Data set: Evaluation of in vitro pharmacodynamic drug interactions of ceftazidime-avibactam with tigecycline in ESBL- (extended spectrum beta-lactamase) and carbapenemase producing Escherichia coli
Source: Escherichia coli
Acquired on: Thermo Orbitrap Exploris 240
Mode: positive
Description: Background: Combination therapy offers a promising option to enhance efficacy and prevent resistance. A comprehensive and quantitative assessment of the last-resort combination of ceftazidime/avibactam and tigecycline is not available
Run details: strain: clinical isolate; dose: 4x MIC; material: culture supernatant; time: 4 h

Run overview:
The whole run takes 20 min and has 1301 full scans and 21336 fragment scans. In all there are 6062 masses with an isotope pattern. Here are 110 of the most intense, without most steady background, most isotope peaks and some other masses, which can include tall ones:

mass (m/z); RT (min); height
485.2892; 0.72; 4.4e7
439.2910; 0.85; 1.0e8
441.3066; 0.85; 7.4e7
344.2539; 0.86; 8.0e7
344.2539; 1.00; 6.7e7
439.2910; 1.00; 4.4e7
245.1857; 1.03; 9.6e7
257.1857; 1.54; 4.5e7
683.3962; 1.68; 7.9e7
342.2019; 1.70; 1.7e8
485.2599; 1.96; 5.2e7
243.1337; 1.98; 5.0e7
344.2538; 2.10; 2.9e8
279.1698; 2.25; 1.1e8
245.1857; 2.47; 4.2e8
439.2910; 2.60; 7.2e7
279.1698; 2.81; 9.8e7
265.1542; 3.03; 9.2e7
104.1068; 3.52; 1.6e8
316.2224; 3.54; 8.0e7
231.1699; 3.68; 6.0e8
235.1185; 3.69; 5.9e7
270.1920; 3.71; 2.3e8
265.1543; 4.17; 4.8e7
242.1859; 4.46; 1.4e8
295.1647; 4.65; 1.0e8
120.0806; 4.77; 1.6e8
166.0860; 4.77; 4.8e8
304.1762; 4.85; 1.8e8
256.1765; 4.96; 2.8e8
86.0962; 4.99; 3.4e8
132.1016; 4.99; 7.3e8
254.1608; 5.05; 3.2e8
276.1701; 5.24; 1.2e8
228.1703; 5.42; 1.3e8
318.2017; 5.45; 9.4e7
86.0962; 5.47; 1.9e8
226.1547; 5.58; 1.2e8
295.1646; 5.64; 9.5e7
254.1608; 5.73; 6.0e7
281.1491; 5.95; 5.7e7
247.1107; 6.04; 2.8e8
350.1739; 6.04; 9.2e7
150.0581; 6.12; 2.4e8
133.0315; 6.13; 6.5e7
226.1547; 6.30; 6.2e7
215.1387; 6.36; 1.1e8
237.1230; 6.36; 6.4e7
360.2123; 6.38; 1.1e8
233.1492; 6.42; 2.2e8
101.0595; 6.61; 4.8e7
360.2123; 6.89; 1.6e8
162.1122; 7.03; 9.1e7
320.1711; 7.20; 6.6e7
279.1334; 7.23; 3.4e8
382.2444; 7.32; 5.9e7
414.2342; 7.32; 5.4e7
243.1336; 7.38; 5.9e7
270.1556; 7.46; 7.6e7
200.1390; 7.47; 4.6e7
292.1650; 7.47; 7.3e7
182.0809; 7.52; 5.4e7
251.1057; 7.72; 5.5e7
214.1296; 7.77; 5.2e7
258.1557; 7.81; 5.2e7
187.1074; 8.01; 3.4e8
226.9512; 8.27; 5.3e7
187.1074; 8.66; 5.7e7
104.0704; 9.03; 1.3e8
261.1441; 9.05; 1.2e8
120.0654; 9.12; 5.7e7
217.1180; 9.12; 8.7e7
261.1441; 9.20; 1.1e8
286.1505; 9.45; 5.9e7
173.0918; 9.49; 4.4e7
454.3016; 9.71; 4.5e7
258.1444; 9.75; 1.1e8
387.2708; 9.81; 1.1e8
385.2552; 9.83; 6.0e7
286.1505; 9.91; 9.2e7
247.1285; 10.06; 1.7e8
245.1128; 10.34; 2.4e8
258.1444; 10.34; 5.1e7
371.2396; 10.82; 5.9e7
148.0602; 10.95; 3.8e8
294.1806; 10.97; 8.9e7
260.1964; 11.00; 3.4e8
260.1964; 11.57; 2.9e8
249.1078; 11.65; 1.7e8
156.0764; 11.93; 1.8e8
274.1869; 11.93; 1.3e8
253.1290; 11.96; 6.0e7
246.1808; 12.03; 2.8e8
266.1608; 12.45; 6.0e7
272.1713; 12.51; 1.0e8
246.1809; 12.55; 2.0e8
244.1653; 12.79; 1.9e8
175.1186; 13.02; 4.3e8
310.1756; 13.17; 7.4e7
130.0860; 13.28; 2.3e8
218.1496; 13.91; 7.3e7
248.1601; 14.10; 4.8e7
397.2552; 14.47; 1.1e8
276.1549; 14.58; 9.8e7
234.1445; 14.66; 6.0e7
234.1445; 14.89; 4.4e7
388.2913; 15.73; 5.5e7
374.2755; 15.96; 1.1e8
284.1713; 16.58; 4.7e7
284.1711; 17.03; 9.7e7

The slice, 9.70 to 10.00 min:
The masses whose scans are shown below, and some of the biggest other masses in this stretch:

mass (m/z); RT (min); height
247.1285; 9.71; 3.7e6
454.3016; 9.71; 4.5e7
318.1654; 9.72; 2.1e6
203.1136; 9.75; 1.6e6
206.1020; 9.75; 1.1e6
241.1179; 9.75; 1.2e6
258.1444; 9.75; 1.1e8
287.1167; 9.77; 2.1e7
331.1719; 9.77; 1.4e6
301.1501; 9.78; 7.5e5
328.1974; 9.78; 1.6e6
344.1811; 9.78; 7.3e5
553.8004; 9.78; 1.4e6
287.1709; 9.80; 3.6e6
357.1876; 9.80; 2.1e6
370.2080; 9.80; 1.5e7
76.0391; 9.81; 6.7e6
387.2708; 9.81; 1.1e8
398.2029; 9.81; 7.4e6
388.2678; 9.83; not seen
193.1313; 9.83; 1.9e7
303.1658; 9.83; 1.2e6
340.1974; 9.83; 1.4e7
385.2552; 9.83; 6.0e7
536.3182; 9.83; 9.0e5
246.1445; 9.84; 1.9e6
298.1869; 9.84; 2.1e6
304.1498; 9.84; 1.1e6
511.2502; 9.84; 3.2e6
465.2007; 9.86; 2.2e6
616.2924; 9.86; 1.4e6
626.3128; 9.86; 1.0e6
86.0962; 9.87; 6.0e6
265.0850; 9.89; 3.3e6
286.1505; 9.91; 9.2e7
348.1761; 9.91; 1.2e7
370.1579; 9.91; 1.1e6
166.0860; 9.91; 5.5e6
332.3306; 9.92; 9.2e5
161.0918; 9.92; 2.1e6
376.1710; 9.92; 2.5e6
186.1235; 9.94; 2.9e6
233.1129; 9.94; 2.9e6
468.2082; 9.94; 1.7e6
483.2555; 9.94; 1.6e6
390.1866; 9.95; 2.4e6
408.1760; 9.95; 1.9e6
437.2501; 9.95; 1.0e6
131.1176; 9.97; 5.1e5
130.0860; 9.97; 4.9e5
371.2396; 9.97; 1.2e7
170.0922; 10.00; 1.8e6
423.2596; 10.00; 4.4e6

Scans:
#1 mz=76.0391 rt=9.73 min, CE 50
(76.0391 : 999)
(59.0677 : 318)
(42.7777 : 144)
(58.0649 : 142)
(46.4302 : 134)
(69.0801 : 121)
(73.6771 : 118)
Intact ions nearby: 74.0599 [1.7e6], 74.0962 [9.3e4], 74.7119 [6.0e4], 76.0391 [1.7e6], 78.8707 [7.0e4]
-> Best ion formula, uncertain: C2H6NO2+. A better scan would help confirm this.

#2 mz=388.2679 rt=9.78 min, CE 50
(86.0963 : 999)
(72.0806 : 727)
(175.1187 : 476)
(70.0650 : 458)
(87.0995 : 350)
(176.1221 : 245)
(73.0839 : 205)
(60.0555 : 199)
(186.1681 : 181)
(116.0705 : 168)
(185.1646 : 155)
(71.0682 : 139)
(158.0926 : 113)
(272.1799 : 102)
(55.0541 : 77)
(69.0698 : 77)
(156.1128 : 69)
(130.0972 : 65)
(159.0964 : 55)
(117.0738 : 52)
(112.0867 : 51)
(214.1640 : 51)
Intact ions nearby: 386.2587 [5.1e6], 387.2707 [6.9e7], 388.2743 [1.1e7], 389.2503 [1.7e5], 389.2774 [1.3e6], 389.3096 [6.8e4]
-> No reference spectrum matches. No confident formula. Small ions: 158.0926 C6H12N3O2+, 156.1128 C7H14N3O+, 130.0972 C5H12N3O+, 116.0705 C5H10NO2+, 112.0867 C5H10N3+, 86.0963 C5H12N+, 72.0806 C4H10N+, 70.0650 C4H8N+, 69.0698 C5H9+, 55.0541 C4H7+. Commonly read as 86.0963 (leucine or isoleucine immonium), 70.0650 (proline immonium), though other structures fit.

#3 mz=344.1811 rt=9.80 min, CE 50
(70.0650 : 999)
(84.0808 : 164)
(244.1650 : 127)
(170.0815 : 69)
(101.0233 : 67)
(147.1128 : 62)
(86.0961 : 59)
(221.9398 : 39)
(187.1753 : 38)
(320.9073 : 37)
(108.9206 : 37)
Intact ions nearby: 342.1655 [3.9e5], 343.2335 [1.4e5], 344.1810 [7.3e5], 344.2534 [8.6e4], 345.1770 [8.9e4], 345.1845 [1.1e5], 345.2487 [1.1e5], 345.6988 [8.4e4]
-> C15H26N3O6+; most likely C15H25N3O6 as [M+H]+. No structure assigned. (p = 0.99).
Annotated peaks:
- 244.1650 = C11H22N3O3+
- 170.0815 = C8H12NO3+
- 147.1128 = C6H15N2O2+
- 101.0233 = C4H5O3+
- 86.0961 = C5H12N+
- 84.0808 = C5H10N+
- 70.0650 = C4H8N+
Possible structures for C15H25N3O6 [M+H]+ (probability):
- 0.13 NCCCCC(NC(=O)C1CCCN1C(=O)CCC(=O)O)C(=O)O (in silico)
- 0.87 none of these

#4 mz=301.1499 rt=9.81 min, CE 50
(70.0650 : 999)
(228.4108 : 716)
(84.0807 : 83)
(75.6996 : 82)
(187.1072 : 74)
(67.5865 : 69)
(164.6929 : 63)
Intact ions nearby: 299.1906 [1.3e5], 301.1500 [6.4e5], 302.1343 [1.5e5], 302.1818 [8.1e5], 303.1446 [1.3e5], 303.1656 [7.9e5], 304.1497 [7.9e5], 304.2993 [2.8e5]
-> C12H21N4O5+; most likely C12H20N4O5 as [M+H]+. No structure assigned. (p = 0.99).
Annotated peaks:
- 187.1072 = C8H15N2O3+
- 84.0807 = C5H10N+
- 70.0650 = C4H8N+
Possible structures for C12H20N4O5 [M+H]+ (probability):
- 0.12 CC(NC(=O)C1CCCN1C(=O)CNC(=O)CN)C(=O)O
- 0.88 none of these

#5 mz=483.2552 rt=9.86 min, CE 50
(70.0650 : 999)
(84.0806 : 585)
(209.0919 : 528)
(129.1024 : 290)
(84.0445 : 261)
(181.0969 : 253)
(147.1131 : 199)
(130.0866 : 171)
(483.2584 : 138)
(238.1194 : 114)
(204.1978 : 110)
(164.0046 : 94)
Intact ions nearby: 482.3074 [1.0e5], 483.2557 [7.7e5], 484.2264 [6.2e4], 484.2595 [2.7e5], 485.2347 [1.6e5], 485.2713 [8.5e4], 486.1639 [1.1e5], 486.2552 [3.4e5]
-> Composition C21H35N6O7+; not identified further. (p = 0.96). Likely class: Polypeptides.
Annotated peaks:
- 483.2584 = precursor
- 238.1194 = C13H18O4+•
- 209.0919 = C10H13N2O3+
- 181.0969 = C9H13N2O2+
- 147.1131 = C6H15N2O2+
- 130.0866 = C6H12NO2+
- 129.1024 = C6H13N2O+
- 84.0806 = C5H10N+
- 84.0445 = C4H6NO+
- 70.0650 = C4H8N+

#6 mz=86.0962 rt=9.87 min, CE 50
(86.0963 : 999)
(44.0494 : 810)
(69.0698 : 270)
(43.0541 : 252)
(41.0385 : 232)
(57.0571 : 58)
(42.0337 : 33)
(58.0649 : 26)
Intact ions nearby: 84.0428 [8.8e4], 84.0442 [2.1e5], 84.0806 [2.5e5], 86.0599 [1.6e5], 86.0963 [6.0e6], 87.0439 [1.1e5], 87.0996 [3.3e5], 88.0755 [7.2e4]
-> Composition C5H12N+; not identified further. May be an in-source fragment. (p = 1.00).
Annotated peaks:
- 86.0963 = precursor
- 69.0698 = C5H9+
- 44.0494 = C2H6N+
- 43.0541 = C3H7+
- 42.0337 = C2H4N+
- 41.0385 = C3H5+

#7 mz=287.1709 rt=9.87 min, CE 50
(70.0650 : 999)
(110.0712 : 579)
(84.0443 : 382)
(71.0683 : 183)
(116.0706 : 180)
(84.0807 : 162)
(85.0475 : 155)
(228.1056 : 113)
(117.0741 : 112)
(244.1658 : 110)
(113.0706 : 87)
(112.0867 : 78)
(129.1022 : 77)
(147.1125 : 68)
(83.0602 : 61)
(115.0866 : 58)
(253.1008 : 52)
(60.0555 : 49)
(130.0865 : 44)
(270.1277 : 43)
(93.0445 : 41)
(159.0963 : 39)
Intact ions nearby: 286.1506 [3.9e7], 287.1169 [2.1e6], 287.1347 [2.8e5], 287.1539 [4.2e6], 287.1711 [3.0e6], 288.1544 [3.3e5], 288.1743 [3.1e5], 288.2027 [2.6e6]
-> C12H23N4O4+; most likely C12H22N4O4 as [M+H]+. No structure assigned. (p = 0.93).
Annotated peaks:
- 244.1658 = C11H22N3O3+
- 147.1125 = C6H15N2O2+
- 130.0865 = C6H12NO2+
- 129.1022 = C6H13N2O+
- 116.0706 = C5H10NO2+
- 115.0866 = C5H11N2O+
- 113.0706 = C5H9N2O+
- 112.0867 = C5H10N3+
- 110.0712 = C5H8N3+
- 93.0445 = C5H5N2+
- 84.0807 = C5H10N+
- 84.0443 = C4H6NO+
- 83.0602 = C4H7N2+
- 70.0650 = C4H8N+

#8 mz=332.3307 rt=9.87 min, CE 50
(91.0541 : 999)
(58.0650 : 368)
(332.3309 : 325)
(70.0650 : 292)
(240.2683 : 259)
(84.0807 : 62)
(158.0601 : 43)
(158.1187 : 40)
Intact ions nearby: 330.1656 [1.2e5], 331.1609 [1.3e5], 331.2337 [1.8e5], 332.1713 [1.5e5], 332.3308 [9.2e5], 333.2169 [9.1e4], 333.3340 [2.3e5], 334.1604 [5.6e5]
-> Composition C23H42N+; not identified further. (p = 1.00). Likely class: Benzene and substituted derivatives.
Annotated peaks:
- 332.3309 = precursor
- 240.2683 = C16H34N+
- 91.0541 = C7H7+
- 84.0807 = C5H10N+
- 70.0650 = C4H8N+
- 58.0650 = C3H8N+

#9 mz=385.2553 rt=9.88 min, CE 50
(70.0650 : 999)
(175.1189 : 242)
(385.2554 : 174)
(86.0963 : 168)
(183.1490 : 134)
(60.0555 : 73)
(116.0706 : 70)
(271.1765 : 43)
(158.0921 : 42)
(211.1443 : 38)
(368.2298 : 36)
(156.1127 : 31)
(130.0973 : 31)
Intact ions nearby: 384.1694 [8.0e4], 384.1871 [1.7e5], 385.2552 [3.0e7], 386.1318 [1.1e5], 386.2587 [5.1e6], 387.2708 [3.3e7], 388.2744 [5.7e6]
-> C17H33N6O4+; most likely C17H32N6O4 as [M+H]+. No structure assigned. (p = 1.00). Likely class: Polypeptides.
Annotated peaks:
- 385.2554 = precursor
- 271.1765 = C12H23N4O3+
- 183.1490 = C10H19N2O+
- 175.1189 = C6H15N4O2+
- 158.0921 = C6H12N3O2+
- 116.0706 = C5H10NO2+
- 86.0963 = C5H12N+
- 70.0650 = C4H8N+
Possible structures for C17H32N6O4 [M+H]+ (probability):
- 0.34 prolylisoleucylarginine, CCC(C)C(NC(=O)C1CCCN1)C(=O)NC(CCCN=C(N)N)C(=O)O
- 0.05 Pro-Leu-Arg, CC(C)CC(NC(=O)C1CCCN1)C(=O)NC(CCCN=C(N)N)C(=O)O
- 0.61 none of these

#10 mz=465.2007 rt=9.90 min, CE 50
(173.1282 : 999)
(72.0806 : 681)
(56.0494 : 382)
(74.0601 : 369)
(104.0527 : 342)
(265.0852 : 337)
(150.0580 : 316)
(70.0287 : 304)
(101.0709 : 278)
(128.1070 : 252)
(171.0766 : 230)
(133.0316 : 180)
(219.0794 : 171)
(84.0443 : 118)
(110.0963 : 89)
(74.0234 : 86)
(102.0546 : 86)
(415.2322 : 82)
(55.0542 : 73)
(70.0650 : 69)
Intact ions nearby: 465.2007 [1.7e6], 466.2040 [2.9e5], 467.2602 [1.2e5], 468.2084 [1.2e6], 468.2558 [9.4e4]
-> C18H33N4O8S+; most likely C18H32N4O8S as [M+H]+. No structure assigned. (p = 1.00). Likely class: Carboxylic acids and derivatives.
Annotated peaks:
- 265.0852 = C9H17N2O5S+
- 173.1282 = C8H17N2O2+
- 171.0766 = C7H11N2O3+
- 150.0580 = C5H12NO2S+
- 133.0316 = C5H9O2S+
- 128.1070 = C7H14NO+
- 110.0963 = C7H12N+
- 104.0527 = C4H10NS+
- 102.0546 = C4H8NO2+
- 101.0709 = C4H9N2O+
- 84.0443 = C4H6NO+
- 74.0601 = C3H8NO+
- 74.0234 = C2H4NO2+
- 72.0806 = C4H10N+
- 70.0650 = C4H8N+
- 70.0287 = C3H4NO+
- 56.0494 = C3H6N+
- 55.0542 = C4H7+
Possible structures for C18H32N4O8S [M+H]+ (probability):
- 0.06 CSCCC(NC(=O)C(CC(=O)O)NC(=O)C(NC(=O)C(N)C(C)O)C(C)C)C(=O)O (in silico)
- 0.05 CSCCC(NC(=O)CC(NC(=O)C(NC(=O)C(N)C(C)O)C(C)C)C(=O)O)C(=O)O (in silico)
- 0.89 none of these

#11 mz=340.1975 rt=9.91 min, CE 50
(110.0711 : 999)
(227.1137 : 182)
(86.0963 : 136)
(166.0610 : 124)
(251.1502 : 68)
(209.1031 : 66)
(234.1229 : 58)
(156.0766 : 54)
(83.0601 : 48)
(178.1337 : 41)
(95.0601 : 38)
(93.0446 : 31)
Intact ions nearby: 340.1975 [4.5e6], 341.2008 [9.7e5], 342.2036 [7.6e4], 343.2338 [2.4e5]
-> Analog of Histidinyl-Isoleucine (CCC(C)C(NC(=O)C(N)Cc1c[nH]cn1)C(=O)O); mass difference +71.0371, +C3H5NO. That gives C15H25N5O4 ([M+H]+). Reads as an alanine-size residue added. The scaffold is a hypothesis.
Annotated peaks:
- 251.1502 = C12H19N4O2+
- 227.1137 = C9H15N4O3+
- 209.1031 = C9H13N4O2+
- 178.1337 = C10H16N3+
- 166.0610 = C7H8N3O2+
- 156.0766 = C6H10N3O2+
- 110.0711 = C5H8N3+
- 95.0601 = C5H7N2+
- 93.0446 = C5H5N2+
- 86.0963 = C5H12N+
- 83.0601 = C4H7N2+

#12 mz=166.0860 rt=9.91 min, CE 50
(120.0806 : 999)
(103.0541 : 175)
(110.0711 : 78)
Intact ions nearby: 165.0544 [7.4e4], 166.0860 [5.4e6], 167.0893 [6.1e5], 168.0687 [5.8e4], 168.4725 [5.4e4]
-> C9H12NO2+; most likely C9H11NO2 as [M+H]+. No structure assigned. (p = 1.00). Likely class: Carboxylic acids and derivatives.
Annotated peaks:
- 120.0806 = C8H10N+
- 103.0541 = C8H7+
Possible structures for C9H11NO2 [M+H]+ (probability):
- 0.37 Phenylalanine, NC(Cc1ccccc1)C(=O)O
- 0.63 none of these

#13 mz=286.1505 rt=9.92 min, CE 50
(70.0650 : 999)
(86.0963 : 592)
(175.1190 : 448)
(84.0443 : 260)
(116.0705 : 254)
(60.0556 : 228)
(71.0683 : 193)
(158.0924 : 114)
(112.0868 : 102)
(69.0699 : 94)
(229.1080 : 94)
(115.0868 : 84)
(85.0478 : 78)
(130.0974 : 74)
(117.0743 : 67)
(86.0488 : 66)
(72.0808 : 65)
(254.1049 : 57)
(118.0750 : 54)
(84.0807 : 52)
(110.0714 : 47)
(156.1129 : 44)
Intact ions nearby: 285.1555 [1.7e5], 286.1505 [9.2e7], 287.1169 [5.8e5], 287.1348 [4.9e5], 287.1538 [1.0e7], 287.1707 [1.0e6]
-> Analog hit: Pyroglutamylisoleucylarginine | CCC(C)C(NC(=O)C1CCC(=O)N1)C(=O)NC(CCCN=C(N)N)C(=O)O | [M+H]+ | delta -113.0841 | -C6H11NO. So [M+H]+ of C11H19N5O4. The formula is firmer than the structure.
Annotated peaks:
- 175.1190 = C6H15N4O2+
- 158.0924 = C6H12N3O2+
- 156.1129 = C7H14N3O+
- 130.0974 = C5H12N3O+
- 116.0705 = C5H10NO2+
- 115.0868 = C5H11N2O+
- 112.0868 = C5H10N3+
- 110.0714 = C5H8N3+
- 86.0963 = C5H12N+
- 84.0807 = C5H10N+
- 84.0443 = C4H6NO+
- 72.0808 = C4H10N+
- 70.0650 = C4H8N+
- 69.0699 = C5H9+

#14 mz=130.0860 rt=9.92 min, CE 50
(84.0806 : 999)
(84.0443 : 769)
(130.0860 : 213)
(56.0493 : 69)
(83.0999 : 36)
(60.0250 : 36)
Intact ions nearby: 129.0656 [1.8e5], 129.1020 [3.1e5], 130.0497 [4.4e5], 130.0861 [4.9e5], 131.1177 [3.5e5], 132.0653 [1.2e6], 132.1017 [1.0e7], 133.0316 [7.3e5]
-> Composition C6H12NO2+; not identified further. (p = 1.00). Likely class: Carboxylic acids and derivatives. May be an in-source fragment.
Annotated peaks:
- 130.0860 = precursor
- 84.0806 = C5H10N+
- 84.0443 = C4H6NO+
- 56.0493 = C3H6N+

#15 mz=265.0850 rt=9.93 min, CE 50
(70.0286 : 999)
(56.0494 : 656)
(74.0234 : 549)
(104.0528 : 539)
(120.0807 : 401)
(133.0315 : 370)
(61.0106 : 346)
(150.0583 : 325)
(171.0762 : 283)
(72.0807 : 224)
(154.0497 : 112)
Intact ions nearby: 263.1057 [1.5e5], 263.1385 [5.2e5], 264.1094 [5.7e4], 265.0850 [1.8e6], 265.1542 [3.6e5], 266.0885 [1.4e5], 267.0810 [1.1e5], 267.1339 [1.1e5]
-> Comes out with scan 10, whose fragments include this mass, so it may be a piece broken off in the ion source. From this scan alone: Composition C9H17N2O5S+; not identified further. (p = 1.00).
Annotated peaks:
- 171.0762 = C7H11N2O3+
- 154.0497 = C7H8NO3+
- 150.0583 = C5H12NO2S+
- 133.0315 = C5H9O2S+
- 120.0807 = C8H10N+
- 104.0528 = C4H10NS+
- 74.0234 = C2H4NO2+
- 72.0807 = C4H10N+
- 70.0286 = C3H4NO+
- 61.0106 = C2H5S+
- 56.0494 = C3H6N+

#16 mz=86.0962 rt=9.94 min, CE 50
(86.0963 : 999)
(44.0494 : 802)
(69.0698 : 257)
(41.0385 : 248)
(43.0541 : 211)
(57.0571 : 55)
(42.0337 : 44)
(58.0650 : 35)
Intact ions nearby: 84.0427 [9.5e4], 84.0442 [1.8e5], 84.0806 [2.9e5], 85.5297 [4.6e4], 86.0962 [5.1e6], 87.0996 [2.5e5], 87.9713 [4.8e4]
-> Composition C5H12N+; not identified further. May be an in-source fragment. (p = 1.00).
Annotated peaks:
- 86.0963 = precursor
- 69.0698 = C5H9+
- 58.0650 = C3H8N+
- 44.0494 = C2H6N+
- 43.0541 = C3H7+
- 42.0337 = C2H4N+
- 41.0385 = C3H5+

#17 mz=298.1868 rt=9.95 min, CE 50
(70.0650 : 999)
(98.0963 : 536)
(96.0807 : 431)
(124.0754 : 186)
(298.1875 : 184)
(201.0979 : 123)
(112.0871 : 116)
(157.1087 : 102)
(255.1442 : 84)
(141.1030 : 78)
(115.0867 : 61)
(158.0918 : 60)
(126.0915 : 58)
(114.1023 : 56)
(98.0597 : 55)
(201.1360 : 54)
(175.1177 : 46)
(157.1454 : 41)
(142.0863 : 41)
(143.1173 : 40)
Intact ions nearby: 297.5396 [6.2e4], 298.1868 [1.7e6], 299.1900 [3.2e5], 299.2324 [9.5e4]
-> Composition C13H24N5O3+; not identified further. (p = 0.97). Likely class: Carboxylic acids and derivatives.
Annotated peaks:
- 298.1875 = precursor
- 255.1442 = C11H19N4O3+
- 201.0979 = C7H13N4O3+
- 158.0918 = C6H12N3O2+
- 157.1454 = C7H17N4+
- 157.1087 = C6H13N4O+
- 143.1173 = C7H15N2O+
- 142.0863 = C7H12NO2+
- 141.1030 = C7H13N2O+
- 126.0915 = C7H12NO+
- 124.0754 = C7H10NO+
- 115.0867 = C5H11N2O+
- 114.1023 = C5H12N3+
- 112.0871 = C5H10N3+
- 98.0963 = C6H12N+
- 98.0597 = C5H8NO+
- 96.0807 = C6H10N+
- 70.0650 = C4H8N+

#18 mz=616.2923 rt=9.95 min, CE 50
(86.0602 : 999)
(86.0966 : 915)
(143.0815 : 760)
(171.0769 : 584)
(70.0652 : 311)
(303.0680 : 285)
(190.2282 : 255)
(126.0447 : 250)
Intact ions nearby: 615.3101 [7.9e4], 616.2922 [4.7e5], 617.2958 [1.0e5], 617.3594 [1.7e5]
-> C25H42N7O11+; most likely C25H41N7O11 as [M+H]+. No structure assigned. (p = 0.92).
Annotated peaks:
- 303.0680 = C8H11N6O7+
- 171.0769 = C7H11N2O3+
- 143.0815 = C6H11N2O2+
- 86.0966 = C5H12N+
- 86.0602 = C4H8NO+
- 70.0652 = C4H8N+

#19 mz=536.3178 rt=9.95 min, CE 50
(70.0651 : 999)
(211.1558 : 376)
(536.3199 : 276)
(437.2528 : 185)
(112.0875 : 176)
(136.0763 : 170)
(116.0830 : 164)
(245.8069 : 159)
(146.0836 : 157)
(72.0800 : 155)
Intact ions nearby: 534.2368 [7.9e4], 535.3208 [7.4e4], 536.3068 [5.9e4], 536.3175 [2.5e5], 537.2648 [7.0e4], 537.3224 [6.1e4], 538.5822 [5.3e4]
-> C25H42N7O6+; most likely C25H41N7O6 as [M+H]+. No structure assigned. (p = 0.95). Likely class: Polypeptides.
Annotated peaks:
- 536.3199 = precursor
- 437.2528 = C23H31N7O2+•
- 211.1558 = C10H19N4O+
- 146.0836 = C9H10N2+•
- 136.0763 = C8H10NO+
- 112.0875 = C5H10N3+
- 72.0800 = C4H10N+
- 70.0651 = C4H8N+

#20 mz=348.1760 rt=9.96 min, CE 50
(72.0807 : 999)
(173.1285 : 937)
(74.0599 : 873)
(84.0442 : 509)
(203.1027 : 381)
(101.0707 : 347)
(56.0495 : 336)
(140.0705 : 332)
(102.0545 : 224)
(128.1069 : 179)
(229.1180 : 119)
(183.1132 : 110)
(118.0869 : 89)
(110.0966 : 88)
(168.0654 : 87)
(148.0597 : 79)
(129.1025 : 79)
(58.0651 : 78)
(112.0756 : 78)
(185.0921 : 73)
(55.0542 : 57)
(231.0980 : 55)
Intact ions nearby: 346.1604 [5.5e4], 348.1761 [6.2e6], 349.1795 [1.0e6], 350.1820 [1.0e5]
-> C14H26N3O7+; most likely C14H25N3O7 as [M+H]+. No structure assigned. (p = 1.00).
Annotated peaks:
- 231.0980 = C9H15N2O5+
- 229.1180 = C10H17N2O4+
- 203.1027 = C8H15N2O4+
- 185.0921 = C8H13N2O3+
- 183.1132 = C9H15N2O2+
- 173.1285 = C8H17N2O2+
- 168.0654 = C8H10NO3+
- 148.0597 = C5H10NO4+
- 140.0705 = C7H10NO2+
- 129.1025 = C6H13N2O+
- 128.1069 = C7H14NO+
- 118.0869 = C5H12NO2+
- 112.0756 = C6H10NO+
- 110.0966 = C7H12N+
- 102.0545 = C4H8NO2+
- 101.0707 = C4H9N2O+
- 84.0442 = C4H6NO+
- 74.0599 = C3H8NO+
- 72.0807 = C4H10N+
- 58.0651 = C3H8N+
- 56.0495 = C3H6N+
- 55.0542 = C4H7+
Possible structures for C14H25N3O7 [M+H]+ (probability):
- 0.43 Thr-Val-Glu, CC(C)C(NC(=O)C(N)C(C)O)C(=O)NC(CCC(=O)O)C(=O)O
- 0.57 none of these

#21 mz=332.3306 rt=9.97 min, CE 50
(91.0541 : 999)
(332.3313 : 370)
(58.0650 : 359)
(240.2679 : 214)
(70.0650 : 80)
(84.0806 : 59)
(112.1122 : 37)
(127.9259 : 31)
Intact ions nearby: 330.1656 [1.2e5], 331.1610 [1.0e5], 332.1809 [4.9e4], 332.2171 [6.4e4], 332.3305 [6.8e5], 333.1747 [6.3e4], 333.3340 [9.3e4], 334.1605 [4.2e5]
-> Composition C23H42N+; not identified further. (p = 1.00). Likely class: Benzene and substituted derivatives.
Annotated peaks:
- 332.3313 = precursor
- 240.2679 = C16H34N+
- 91.0541 = C7H7+
- 84.0806 = C5H10N+
- 70.0650 = C4H8N+
- 58.0650 = C3H8N+

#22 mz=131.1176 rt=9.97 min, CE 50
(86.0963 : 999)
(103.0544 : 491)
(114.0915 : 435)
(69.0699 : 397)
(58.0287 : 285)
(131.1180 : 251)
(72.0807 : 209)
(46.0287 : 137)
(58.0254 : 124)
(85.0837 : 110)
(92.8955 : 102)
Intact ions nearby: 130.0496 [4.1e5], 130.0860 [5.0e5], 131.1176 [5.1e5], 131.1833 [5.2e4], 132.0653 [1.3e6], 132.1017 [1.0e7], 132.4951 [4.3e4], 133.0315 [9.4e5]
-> C6H15N2O+; most likely C6H14N2O as [M+H]+. No structure assigned. (p = 0.95). Likely class: Carboxylic acids and derivatives.
Annotated peaks:
- 131.1180 = precursor
- 114.0915 = C6H12NO+
- 86.0963 = C5H12N+
- 72.0807 = C4H10N+
- 69.0699 = C5H9+
- 58.0287 = C2H4NO+
- 46.0287 = CH4NO+
Possible structures for C6H14N2O [M+H]+ (probability):
- 0.45 N-(5-aminopentyl)formamide, NCCCCCNC=O
- 0.55 none of these

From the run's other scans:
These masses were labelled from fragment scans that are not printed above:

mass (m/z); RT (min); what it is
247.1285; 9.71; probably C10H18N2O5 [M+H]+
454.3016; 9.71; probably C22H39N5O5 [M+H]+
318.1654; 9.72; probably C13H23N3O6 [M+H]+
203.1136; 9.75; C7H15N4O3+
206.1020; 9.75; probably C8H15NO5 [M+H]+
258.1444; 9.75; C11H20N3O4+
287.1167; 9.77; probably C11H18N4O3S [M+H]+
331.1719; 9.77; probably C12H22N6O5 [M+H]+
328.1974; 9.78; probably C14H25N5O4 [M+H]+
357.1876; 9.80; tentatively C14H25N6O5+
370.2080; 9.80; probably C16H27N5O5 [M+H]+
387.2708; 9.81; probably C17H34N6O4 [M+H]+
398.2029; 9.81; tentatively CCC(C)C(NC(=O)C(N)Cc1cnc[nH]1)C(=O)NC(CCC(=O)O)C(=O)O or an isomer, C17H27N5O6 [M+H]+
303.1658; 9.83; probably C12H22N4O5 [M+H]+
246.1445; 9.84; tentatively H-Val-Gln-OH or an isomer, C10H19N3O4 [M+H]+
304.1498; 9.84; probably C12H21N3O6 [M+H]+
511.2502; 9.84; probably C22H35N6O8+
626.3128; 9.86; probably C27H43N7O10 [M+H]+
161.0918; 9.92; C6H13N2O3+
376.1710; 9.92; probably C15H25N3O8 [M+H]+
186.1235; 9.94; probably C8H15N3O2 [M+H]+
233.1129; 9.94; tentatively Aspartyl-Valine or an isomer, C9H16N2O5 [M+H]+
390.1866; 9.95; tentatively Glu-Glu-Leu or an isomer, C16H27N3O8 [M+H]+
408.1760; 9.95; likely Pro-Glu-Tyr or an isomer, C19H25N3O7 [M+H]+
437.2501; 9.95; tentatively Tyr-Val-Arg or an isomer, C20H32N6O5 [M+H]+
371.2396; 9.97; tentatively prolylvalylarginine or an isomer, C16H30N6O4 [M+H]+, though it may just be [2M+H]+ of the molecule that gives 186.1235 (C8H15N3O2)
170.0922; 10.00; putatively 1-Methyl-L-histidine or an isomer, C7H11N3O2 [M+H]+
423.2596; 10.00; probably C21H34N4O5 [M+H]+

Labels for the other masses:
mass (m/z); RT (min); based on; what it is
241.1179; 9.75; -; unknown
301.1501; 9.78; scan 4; probably C12H20N4O5 [M+H]+
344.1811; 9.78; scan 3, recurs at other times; probably C15H25N3O6 [M+H]+ (perhaps background, or a peak's tail)
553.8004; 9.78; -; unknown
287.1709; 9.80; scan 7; probably C12H22N4O4 [M+H]+
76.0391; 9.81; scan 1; tentatively C2H6NO2+
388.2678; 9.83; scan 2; unknown
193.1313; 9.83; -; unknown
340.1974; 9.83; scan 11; probably C15H25N5O4 [M+H]+
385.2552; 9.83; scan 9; probably C17H32N6O4 [M+H]+
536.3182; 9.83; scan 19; probably C25H41N7O6 [M+H]+
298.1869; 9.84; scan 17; C13H24N5O3+
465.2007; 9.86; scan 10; probably C18H32N4O8S [M+H]+
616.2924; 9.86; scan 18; probably C25H41N7O11 [M+H]+
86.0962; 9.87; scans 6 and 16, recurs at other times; C5H12N+ (perhaps background, or a peak's tail)
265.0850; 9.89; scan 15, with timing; C9H17N2O5S+, probably an in-source fragment of the molecule that gives 465.2007 (C18H32N4O8S)
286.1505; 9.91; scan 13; probably C11H19N5O4 [M+H]+
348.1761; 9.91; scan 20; probably C14H25N3O7 [M+H]+
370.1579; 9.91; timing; probably [M+Na]+ of the molecule that gives 348.1761 (C14H25N3O7)
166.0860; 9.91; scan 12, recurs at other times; probably C9H11NO2 [M+H]+ (perhaps background, or a peak's tail)
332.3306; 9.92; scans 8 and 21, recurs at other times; C23H42N+ (perhaps background, or a peak's tail)
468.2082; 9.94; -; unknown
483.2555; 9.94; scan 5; C21H35N6O7+
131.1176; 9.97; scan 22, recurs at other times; probably C6H14N2O [M+H]+ (perhaps background, or a peak's tail)
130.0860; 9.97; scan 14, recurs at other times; C6H12NO2+ (perhaps background, or a peak's tail)

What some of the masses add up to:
- At 9.86 min, 2 masses probably come from one molecule, C18H32N4O8S: 465.2007 [M+H]+ and 265.0850 fragment.
- At 9.91 min, 2 masses probably come from one molecule, C14H25N3O7: 348.1761 [M+H]+ and 370.1579 [M+Na]+.